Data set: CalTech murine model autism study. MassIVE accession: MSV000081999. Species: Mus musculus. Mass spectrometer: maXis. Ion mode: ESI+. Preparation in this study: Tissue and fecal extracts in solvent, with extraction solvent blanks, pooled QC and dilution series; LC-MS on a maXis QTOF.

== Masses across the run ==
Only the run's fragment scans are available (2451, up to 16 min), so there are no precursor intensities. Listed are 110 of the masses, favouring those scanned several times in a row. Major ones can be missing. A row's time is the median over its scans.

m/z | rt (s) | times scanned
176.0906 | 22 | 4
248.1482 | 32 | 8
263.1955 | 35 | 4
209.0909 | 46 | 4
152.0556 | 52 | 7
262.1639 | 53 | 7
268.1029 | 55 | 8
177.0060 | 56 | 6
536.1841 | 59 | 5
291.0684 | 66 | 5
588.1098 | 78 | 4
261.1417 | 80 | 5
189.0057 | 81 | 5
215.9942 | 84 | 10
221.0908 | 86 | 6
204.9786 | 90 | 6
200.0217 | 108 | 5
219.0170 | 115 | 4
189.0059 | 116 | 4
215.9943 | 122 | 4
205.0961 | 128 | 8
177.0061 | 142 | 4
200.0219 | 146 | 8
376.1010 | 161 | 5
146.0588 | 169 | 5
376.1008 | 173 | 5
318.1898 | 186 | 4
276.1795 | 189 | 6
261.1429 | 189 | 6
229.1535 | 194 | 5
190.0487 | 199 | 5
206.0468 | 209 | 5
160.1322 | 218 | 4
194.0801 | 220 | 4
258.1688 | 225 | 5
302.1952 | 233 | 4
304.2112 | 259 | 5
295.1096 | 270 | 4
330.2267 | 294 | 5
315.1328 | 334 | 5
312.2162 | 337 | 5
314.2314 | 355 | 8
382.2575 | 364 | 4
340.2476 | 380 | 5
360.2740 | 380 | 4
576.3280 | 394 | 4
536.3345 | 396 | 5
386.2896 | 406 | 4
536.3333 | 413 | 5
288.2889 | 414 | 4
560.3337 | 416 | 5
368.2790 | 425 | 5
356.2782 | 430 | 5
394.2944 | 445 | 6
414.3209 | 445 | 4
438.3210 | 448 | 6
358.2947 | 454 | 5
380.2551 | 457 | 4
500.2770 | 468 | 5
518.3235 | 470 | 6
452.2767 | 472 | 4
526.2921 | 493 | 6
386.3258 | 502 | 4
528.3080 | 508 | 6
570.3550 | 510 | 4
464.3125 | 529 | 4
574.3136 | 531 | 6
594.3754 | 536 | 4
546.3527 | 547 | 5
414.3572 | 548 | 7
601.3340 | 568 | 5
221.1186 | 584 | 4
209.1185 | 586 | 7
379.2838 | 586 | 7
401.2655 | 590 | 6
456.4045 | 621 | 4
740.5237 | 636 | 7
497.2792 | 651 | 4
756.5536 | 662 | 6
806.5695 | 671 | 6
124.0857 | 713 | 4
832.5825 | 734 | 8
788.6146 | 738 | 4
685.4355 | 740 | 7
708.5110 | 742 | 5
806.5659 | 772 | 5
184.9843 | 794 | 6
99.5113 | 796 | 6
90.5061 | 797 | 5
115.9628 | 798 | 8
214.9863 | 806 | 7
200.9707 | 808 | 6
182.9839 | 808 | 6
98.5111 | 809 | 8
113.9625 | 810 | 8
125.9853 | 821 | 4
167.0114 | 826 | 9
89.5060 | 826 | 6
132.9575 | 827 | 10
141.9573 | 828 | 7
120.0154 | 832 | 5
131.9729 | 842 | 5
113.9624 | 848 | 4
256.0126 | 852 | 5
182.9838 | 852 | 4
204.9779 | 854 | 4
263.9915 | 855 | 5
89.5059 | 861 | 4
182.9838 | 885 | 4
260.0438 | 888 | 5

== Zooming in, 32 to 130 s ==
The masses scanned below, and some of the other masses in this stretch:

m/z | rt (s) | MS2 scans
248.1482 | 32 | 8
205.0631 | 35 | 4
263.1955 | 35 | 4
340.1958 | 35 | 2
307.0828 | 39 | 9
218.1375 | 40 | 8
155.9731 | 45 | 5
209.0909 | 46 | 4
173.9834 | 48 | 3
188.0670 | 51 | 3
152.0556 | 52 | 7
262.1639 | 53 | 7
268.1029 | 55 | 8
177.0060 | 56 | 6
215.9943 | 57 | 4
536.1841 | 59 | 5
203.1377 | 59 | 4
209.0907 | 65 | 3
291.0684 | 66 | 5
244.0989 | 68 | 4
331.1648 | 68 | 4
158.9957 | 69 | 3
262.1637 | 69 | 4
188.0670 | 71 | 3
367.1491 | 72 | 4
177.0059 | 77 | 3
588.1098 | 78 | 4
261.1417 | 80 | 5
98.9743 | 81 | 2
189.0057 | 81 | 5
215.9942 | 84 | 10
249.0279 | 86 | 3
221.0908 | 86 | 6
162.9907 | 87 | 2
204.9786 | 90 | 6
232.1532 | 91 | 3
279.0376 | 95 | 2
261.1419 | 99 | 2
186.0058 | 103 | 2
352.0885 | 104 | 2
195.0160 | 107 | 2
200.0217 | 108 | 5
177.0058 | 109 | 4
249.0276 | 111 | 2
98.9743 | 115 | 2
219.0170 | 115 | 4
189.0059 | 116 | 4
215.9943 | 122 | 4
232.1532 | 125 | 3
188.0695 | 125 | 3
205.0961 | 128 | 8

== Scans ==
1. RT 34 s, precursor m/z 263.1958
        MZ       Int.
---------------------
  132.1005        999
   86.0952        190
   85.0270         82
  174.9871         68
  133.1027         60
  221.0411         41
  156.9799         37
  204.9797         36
Ion formula C12H27N2O4+; adduct and structure open. Confidence 1.00. Class: Carboxylic acids and derivatives.
Fragment ions: 85.0270: C4H5O2+; 86.0952: C5H12N+ (loss of C7H15NO4); 132.1005: C6H14NO2+ (loss of C6H13NO2)

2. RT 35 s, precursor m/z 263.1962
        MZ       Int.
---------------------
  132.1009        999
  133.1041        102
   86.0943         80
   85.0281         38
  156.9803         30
Ion formula C12H27N2O4+; adduct and structure open. Confidence 1.00. Class: Carboxylic acids and derivatives.
Fragment ions: 86.0943: C5H12N+ (loss of C7H15NO4); 132.1009: C6H14NO2+ (loss of C6H13NO2)

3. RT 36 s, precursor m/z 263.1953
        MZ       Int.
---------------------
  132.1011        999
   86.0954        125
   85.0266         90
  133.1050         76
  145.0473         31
Ion formula C12H27N2O4+; adduct and structure open. Confidence 1.00. Class: Carboxylic acids and derivatives.
Fragment ions: 85.0266: C4H5O2+; 86.0954: C5H12N+ (loss of C7H15NO4); 132.1011: C6H14NO2+ (loss of C6H13NO2)

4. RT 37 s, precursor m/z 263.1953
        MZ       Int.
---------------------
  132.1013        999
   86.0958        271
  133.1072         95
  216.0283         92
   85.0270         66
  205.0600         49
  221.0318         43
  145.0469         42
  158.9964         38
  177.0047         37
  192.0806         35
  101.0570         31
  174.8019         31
Ion formula C12H27N2O4+; adduct and structure open. A better scan would help confirm this. Confidence 0.98.
Fragment ions: 85.0270: C4H5O2+; 86.0958: C5H12N+ (loss of C7H15NO4); 132.1013: C6H14NO2+ (loss of C6H13NO2)

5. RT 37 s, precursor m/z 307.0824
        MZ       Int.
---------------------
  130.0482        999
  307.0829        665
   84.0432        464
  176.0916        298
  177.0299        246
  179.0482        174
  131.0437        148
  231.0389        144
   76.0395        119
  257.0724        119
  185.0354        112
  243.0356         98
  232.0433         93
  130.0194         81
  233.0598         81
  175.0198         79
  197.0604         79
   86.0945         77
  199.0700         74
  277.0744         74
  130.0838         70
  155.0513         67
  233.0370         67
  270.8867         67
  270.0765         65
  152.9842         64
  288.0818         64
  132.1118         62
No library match. No confident formula. By mass alone: 132.1118 C5H14N3O+, 86.0945 C5H12N+, 76.0395 C2H6NO2+.

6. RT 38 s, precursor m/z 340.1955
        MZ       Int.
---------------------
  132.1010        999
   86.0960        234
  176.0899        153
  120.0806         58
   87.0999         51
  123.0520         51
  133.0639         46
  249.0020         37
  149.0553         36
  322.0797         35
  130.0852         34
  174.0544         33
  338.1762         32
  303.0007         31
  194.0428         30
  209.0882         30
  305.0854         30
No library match. Candidate ion formulas, none certain: C14H30NO8+ 0.24. By mass alone: 120.0806 C8H10N+, 86.0960 C5H12N+.

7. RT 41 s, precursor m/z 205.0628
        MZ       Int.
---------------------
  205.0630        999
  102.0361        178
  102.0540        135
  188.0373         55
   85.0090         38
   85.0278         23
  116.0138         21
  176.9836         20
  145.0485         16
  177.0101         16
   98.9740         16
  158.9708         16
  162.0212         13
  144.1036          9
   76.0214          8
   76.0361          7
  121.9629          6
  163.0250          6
Ion C7H13N2O3S+, likely [M+H]+ of C7H12N2O3S; structure open. Confidence 0.86.
Fragment ions: 76.0214: C2H6NS+ (loss of C5H7NO3); 85.0090: C4H5S+ (loss of C3H8N2O3); 85.0278: C4H5O2+ (loss of C3H8N2OS); 102.0361: C4H8NS+ (loss of C3H5NO3); 102.0540: C4H8NO2+ (loss of C3H5NOS); 162.0212: C5H8NO3S+ (loss of C2H5N); 188.0373: C7H10NO3S+ (loss of NH3); 205.0630: precursor
Chance of each structure for C7H12N2O3S [M+H]+: 2-[(2-methyl-1,3-thiazolidine-4-carbonyl)amino]acetic acid, CC1NC(C(=O)NCC(=O)O)CS1 0.32; something else 0.68

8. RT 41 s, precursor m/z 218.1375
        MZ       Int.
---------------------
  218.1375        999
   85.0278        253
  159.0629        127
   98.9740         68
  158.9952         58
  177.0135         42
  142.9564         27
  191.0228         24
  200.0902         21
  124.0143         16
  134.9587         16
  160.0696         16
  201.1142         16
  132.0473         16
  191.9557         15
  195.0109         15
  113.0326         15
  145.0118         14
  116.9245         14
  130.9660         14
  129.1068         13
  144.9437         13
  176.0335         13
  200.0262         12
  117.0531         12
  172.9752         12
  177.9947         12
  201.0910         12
Ion formula C10H20NO4+; adduct and structure open. Confidence 0.99.
Fragment ions: 85.0278: C4H5O2+ (loss of C6H15NO2); 117.0531: C5H9O3+ (loss of C5H11NO); 159.0629: C7H11O4+ (loss of C3H9N); 218.1375: precursor

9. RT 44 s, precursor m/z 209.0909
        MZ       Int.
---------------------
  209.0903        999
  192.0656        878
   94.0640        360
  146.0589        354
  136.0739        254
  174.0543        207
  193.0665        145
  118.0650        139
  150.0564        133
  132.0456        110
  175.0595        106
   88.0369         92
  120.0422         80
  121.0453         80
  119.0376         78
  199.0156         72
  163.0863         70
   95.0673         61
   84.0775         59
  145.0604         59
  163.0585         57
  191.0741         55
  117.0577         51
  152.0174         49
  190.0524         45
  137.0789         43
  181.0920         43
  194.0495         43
[M+H]+ of C10H12N2O3. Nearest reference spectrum Kynurenine, Nc1ccccc1C(=O)CC(N)C(=O)O; the fit is partial, so an isomer is as likely.
Fragment ions: 94.0640: C6H8N+ (loss of C4H5NO3); 118.0650: C8H8N+ (loss of C2H5NO3); 120.0422: C7H6NO+ (loss of C3H7NO2); 136.0739: C8H10NO+ (loss of C2H3NO2); 146.0589: C9H8NO+ (loss of CH5NO2); 163.0863: C9H11N2O+ (loss of CH2O2); 174.0543: C10H8NO2+ (loss of H2O + NH3); 192.0656: C10H10NO3+ (loss of NH3); 209.0903: precursor

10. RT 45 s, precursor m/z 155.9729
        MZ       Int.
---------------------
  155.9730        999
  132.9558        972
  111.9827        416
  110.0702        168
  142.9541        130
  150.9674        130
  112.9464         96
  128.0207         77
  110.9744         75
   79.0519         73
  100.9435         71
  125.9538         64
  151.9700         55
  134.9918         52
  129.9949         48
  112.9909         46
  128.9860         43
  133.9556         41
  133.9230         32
Reads as inorganic or metal-containing ion. Confidence 0.80.

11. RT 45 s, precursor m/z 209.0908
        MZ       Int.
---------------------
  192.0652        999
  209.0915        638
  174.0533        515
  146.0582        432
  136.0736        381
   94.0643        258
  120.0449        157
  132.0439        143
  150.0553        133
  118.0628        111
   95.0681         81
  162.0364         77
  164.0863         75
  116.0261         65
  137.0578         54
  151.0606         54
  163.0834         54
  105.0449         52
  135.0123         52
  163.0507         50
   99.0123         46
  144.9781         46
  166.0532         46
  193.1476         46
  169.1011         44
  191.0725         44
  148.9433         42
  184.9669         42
Level 3: C10H12N2O3 | [M+H]+ | Kynurenine or isomer | c1cccc(N)c1C(=O)CC(N)C(=O)O. (Organic oxygen compounds > Organooxygen compounds).
Fragment ions: 94.0643: C6H8N+ (loss of C4H5NO3); 120.0449: C7H6NO+ (loss of C3H7NO2); 136.0736: C8H10NO+ (loss of C2H3NO2); 146.0582: C9H8NO+ (loss of CH5NO2); 150.0553: C8H8NO2+ (loss of C2H5NO); 174.0533: C10H8NO2+ (loss of H2O + NH3); 192.0652: C10H10NO3+ (loss of NH3); 209.0915: precursor

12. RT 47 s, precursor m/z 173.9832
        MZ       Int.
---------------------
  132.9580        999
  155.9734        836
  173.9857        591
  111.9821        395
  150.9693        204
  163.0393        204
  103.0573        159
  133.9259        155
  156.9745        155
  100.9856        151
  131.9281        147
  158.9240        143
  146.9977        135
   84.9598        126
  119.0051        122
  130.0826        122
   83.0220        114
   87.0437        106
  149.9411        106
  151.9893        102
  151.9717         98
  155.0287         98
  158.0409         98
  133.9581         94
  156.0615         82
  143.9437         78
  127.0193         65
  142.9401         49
Reads as inorganic or metal-containing ion. A better scan would help confirm this. Confidence 0.76.

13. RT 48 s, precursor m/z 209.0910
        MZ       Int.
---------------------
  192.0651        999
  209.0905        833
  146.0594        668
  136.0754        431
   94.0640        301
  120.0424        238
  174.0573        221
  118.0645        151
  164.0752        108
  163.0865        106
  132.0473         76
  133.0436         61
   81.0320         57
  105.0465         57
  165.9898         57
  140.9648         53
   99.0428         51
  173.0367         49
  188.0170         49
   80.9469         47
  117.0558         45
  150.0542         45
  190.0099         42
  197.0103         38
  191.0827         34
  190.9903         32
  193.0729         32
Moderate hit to Kynurenine, c1ccc(N)c(C(=O)CC(N)C(=O)O)c1; C10H12N2O3 as [M+H]+. The formula is firmer than the structure. Compound class: Organic oxygen compounds / Organooxygen compounds.
Fragment ions: 94.0640: C6H8N+ (loss of C4H5NO3); 118.0645: C8H8N+ (loss of C2H5NO3); 120.0424: C7H6NO+ (loss of C3H7NO2); 136.0754: C8H10NO+ (loss of C2H3NO2); 146.0594: C9H8NO+ (loss of CH5NO2); 150.0542: C8H8NO2+ (loss of C2H5NO); 163.0865: C9H11N2O+ (loss of CH2O2); 192.0651: C10H10NO3+ (loss of NH3); 209.0905: precursor

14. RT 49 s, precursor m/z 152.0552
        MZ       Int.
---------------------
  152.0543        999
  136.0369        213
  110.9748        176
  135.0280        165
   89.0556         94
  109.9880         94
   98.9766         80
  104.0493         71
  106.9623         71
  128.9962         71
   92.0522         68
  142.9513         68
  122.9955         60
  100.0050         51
Tentative composition C5H6N5O+. A better scan would help confirm this.

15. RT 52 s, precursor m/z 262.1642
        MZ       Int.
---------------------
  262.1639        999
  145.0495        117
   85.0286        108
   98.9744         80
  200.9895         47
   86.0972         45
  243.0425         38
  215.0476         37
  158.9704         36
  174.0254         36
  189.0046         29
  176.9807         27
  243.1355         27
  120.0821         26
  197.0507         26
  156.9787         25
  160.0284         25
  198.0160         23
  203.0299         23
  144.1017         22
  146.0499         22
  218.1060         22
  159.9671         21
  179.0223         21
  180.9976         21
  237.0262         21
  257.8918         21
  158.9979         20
[M+H]+ of CAR 5:0;O, C12H23NO5 (rule-based lipid annotation). The places of the oxygens and of any double bond are not determined.
Fragment ions: 85.0286: C4H5O2+ (loss of C8H19NO3); 86.0972: C5H12N+ (loss of C7H12O5); 144.1017: C7H14NO2+ (loss of C5H10O3); 145.0495: C6H9O4+ (loss of C6H15NO); 262.1639: precursor

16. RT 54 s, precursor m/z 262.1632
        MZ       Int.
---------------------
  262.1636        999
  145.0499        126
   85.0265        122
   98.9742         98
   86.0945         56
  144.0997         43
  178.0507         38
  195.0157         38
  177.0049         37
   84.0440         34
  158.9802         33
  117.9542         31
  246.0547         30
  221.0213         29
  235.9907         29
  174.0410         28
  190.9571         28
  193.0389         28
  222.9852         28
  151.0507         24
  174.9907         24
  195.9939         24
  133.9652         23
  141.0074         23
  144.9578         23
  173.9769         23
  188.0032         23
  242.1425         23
Level 3: CAR 5:0;O | C12H23NO5 | [M+H]+.
Fragment ions: 84.0440: C4H6NO+ (loss of C8H18O4); 85.0265: C4H5O2+ (loss of C8H19NO3); 86.0945: C5H12N+ (loss of C7H12O5); 144.0997: C7H14NO2+ (loss of C5H10O3); 145.0499: C6H9O4+ (loss of C6H15NO); 262.1636: precursor

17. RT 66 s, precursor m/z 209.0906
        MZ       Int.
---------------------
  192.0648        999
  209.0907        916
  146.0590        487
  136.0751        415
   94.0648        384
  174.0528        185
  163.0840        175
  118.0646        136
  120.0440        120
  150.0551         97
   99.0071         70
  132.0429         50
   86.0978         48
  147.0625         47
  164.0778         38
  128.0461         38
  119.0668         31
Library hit: Kynurenine; C10H12N2O3; [M+H]+; c1ccc(C(=O)CC(N)C(=O)O)c(N)c1. No standard was run, so an isomer is possible.
Fragment ions: 94.0648: C6H8N+ from *c1ccccc1N; 99.0071: C4H3O3+ (loss of C6H10N2); 118.0646: C8H8N+ (loss of C2H5NO3); 120.0440: C7H6NO+ from *C(=O)c1ccccc1N; 132.0429: C8H6NO+ (loss of C2H7NO2); 136.0751: C8H10NO+ from *CC(=O)c1ccccc1N; 146.0590: C9H8NO+ (loss of CH5NO2); 150.0551: C8H8NO2+ (loss of C2H5NO); 163.0840: C9H11N2O+ (loss of CH2O2); 174.0528: C10H8NO2+ (loss of H2O + NH3); 192.0648: C10H10NO3+ (loss of NH3); 209.0907: precursor

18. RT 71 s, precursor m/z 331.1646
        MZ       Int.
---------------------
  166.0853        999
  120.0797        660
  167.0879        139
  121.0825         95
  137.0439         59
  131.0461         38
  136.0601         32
Ion formula C18H23N2O4+; adduct and structure open. Confidence 1.00. Class: Carboxylic acids and derivatives.
Fragment ions: 120.0797: C8H10N+; 166.0853: C9H12NO2+ (loss of C9H11NO2)

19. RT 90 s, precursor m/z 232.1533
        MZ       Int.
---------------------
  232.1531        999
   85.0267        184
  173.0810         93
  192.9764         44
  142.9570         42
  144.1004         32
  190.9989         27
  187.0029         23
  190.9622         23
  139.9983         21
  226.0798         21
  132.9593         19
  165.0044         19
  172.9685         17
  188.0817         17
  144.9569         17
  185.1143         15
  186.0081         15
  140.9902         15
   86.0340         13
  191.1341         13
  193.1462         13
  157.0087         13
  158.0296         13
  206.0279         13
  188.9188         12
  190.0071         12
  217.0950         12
[M+H]+ of CAR 4:0, C11H21NO4 (rule-based lipid annotation).
Fragment ions: 85.0267: C4H5O2+ (loss of C7H17NO2); 144.1004: C7H14NO2+ (loss of C4H8O2); 173.0810: C8H13O4+ (loss of C3H9N); 185.1143: C10H17O3+ (loss of CH5NO); 232.1531: precursor

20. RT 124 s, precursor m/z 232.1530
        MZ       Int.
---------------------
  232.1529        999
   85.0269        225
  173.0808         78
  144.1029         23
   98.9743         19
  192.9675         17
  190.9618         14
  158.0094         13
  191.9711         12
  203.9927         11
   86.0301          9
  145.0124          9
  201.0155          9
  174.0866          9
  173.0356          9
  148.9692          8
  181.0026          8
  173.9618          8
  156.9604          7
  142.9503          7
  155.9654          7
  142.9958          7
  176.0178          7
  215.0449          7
Ion formula C11H22NO4+; adduct and structure open. Confidence 0.99.
Fragment ions: 85.0269: C4H5O2+ (loss of C7H17NO2); 173.0808: C8H13O4+ (loss of C3H9N); 232.1529: precursor

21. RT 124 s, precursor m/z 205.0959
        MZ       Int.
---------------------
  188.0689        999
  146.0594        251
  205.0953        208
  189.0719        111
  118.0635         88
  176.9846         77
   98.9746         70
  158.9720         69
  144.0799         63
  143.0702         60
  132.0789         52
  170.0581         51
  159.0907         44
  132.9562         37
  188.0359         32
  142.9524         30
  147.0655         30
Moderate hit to Tryptophan, NC(Cc1c[nH]c2ccccc12)C(=O)O; C11H12N2O2 as [M+H]+. The formula is firmer than the structure. Alternative with the same formula: O=C(O)CNCc1c[nH]c2ccccc12. (Indoles and derivatives).
Fragment ions: 118.0635: C8H8N+ (loss of C3H5NO2); 132.0789: C9H10N+ (loss of C2H3NO2); 144.0799: C10H10N+ (loss of CH3NO2); 146.0594: C9H8NO+ (loss of C2H5NO); 159.0907: C10H11N2+ (loss of CH2O2); 170.0581: C11H8NO+ (loss of H2O + NH3); 188.0689: C11H10NO2+ (loss of NH3); 205.0953: precursor

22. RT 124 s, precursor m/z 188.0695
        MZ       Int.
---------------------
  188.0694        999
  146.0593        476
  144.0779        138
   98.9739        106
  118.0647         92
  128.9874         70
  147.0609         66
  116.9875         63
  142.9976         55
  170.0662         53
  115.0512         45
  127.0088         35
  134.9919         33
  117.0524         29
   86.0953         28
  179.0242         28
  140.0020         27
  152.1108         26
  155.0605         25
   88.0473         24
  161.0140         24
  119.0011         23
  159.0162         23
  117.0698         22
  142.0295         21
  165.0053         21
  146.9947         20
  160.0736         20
Appears at about the same time as scan 21, and the two masses fit one molecule, C11H12N2O2, as [M+H]+ there and [M+H-NH3]+ here. That would make the ion C11H10NO2+.
Fragment ions: 117.0698: C9H9+ (loss of C2HNO2); 118.0647: C8H8N+ (loss of C3H2O2); 146.0593: C9H8NO+ (loss of C2H2O); 160.0736: C10H10NO+ (loss of CO); 188.0694: precursor

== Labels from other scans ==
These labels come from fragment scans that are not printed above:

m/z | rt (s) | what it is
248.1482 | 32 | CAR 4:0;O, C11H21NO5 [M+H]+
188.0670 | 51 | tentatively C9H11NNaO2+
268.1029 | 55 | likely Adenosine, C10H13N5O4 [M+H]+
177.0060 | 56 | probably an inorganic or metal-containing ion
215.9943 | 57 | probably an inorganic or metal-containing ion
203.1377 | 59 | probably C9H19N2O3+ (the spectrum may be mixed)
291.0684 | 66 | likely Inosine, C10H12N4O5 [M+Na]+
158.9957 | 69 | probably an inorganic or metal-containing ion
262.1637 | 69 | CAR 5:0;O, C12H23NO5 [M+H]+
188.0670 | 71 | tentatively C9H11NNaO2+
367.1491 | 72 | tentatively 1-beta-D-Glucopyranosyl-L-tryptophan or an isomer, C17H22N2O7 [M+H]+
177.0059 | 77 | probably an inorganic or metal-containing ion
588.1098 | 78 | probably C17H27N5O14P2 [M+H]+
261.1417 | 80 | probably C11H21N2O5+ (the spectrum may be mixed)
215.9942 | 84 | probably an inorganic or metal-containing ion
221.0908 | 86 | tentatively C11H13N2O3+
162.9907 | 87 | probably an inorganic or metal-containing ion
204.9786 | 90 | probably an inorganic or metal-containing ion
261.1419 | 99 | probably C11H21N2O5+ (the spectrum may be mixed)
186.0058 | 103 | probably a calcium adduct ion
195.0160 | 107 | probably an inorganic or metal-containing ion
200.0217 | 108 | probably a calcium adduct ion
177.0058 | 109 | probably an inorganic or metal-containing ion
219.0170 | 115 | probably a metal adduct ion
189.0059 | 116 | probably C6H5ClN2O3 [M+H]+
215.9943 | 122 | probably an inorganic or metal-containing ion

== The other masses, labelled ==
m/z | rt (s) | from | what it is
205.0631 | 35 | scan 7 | probably C7H12N2O3S [M+H]+
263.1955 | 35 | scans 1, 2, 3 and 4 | C12H27N2O4+
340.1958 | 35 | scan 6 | no label
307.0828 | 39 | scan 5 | no label
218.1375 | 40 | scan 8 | C10H20NO4+
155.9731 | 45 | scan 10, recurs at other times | probably an inorganic or metal-containing ion (perhaps background, or a peak's tail)
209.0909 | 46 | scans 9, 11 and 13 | tentatively Kynurenine or an isomer, C10H12N2O3 [M+H]+
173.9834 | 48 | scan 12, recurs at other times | probably an inorganic or metal-containing ion (perhaps background, or a peak's tail)
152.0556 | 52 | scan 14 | tentatively C5H6N5O+
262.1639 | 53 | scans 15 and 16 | CAR 5:0;O, C12H23NO5 [M+H]+
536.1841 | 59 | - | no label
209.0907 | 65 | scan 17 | putatively Kynurenine, C10H12N2O3 [M+H]+
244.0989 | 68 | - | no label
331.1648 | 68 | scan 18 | C18H23N2O4+
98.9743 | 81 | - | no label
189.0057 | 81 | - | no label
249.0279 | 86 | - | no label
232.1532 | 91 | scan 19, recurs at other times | CAR 4:0, C11H21NO4 [M+H]+ (perhaps background, or a peak's tail)
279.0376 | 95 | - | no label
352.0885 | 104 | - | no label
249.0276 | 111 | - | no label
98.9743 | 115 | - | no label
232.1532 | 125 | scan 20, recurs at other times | C11H22NO4+ (perhaps background, or a peak's tail)
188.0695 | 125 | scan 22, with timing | probably [M+H-NH3]+ of the molecule that gives 205.0961 (tentatively Tryptophan or an isomer)
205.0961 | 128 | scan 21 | tentatively Tryptophan or an isomer, C11H12N2O2 [M+H]+

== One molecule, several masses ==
- At 128 s, 2 masses probably come from one molecule, tentatively Tryptophan or an isomer (C11H12N2O2): 205.0961 [M+H]+ and 188.0695 [M+H-NH3]+.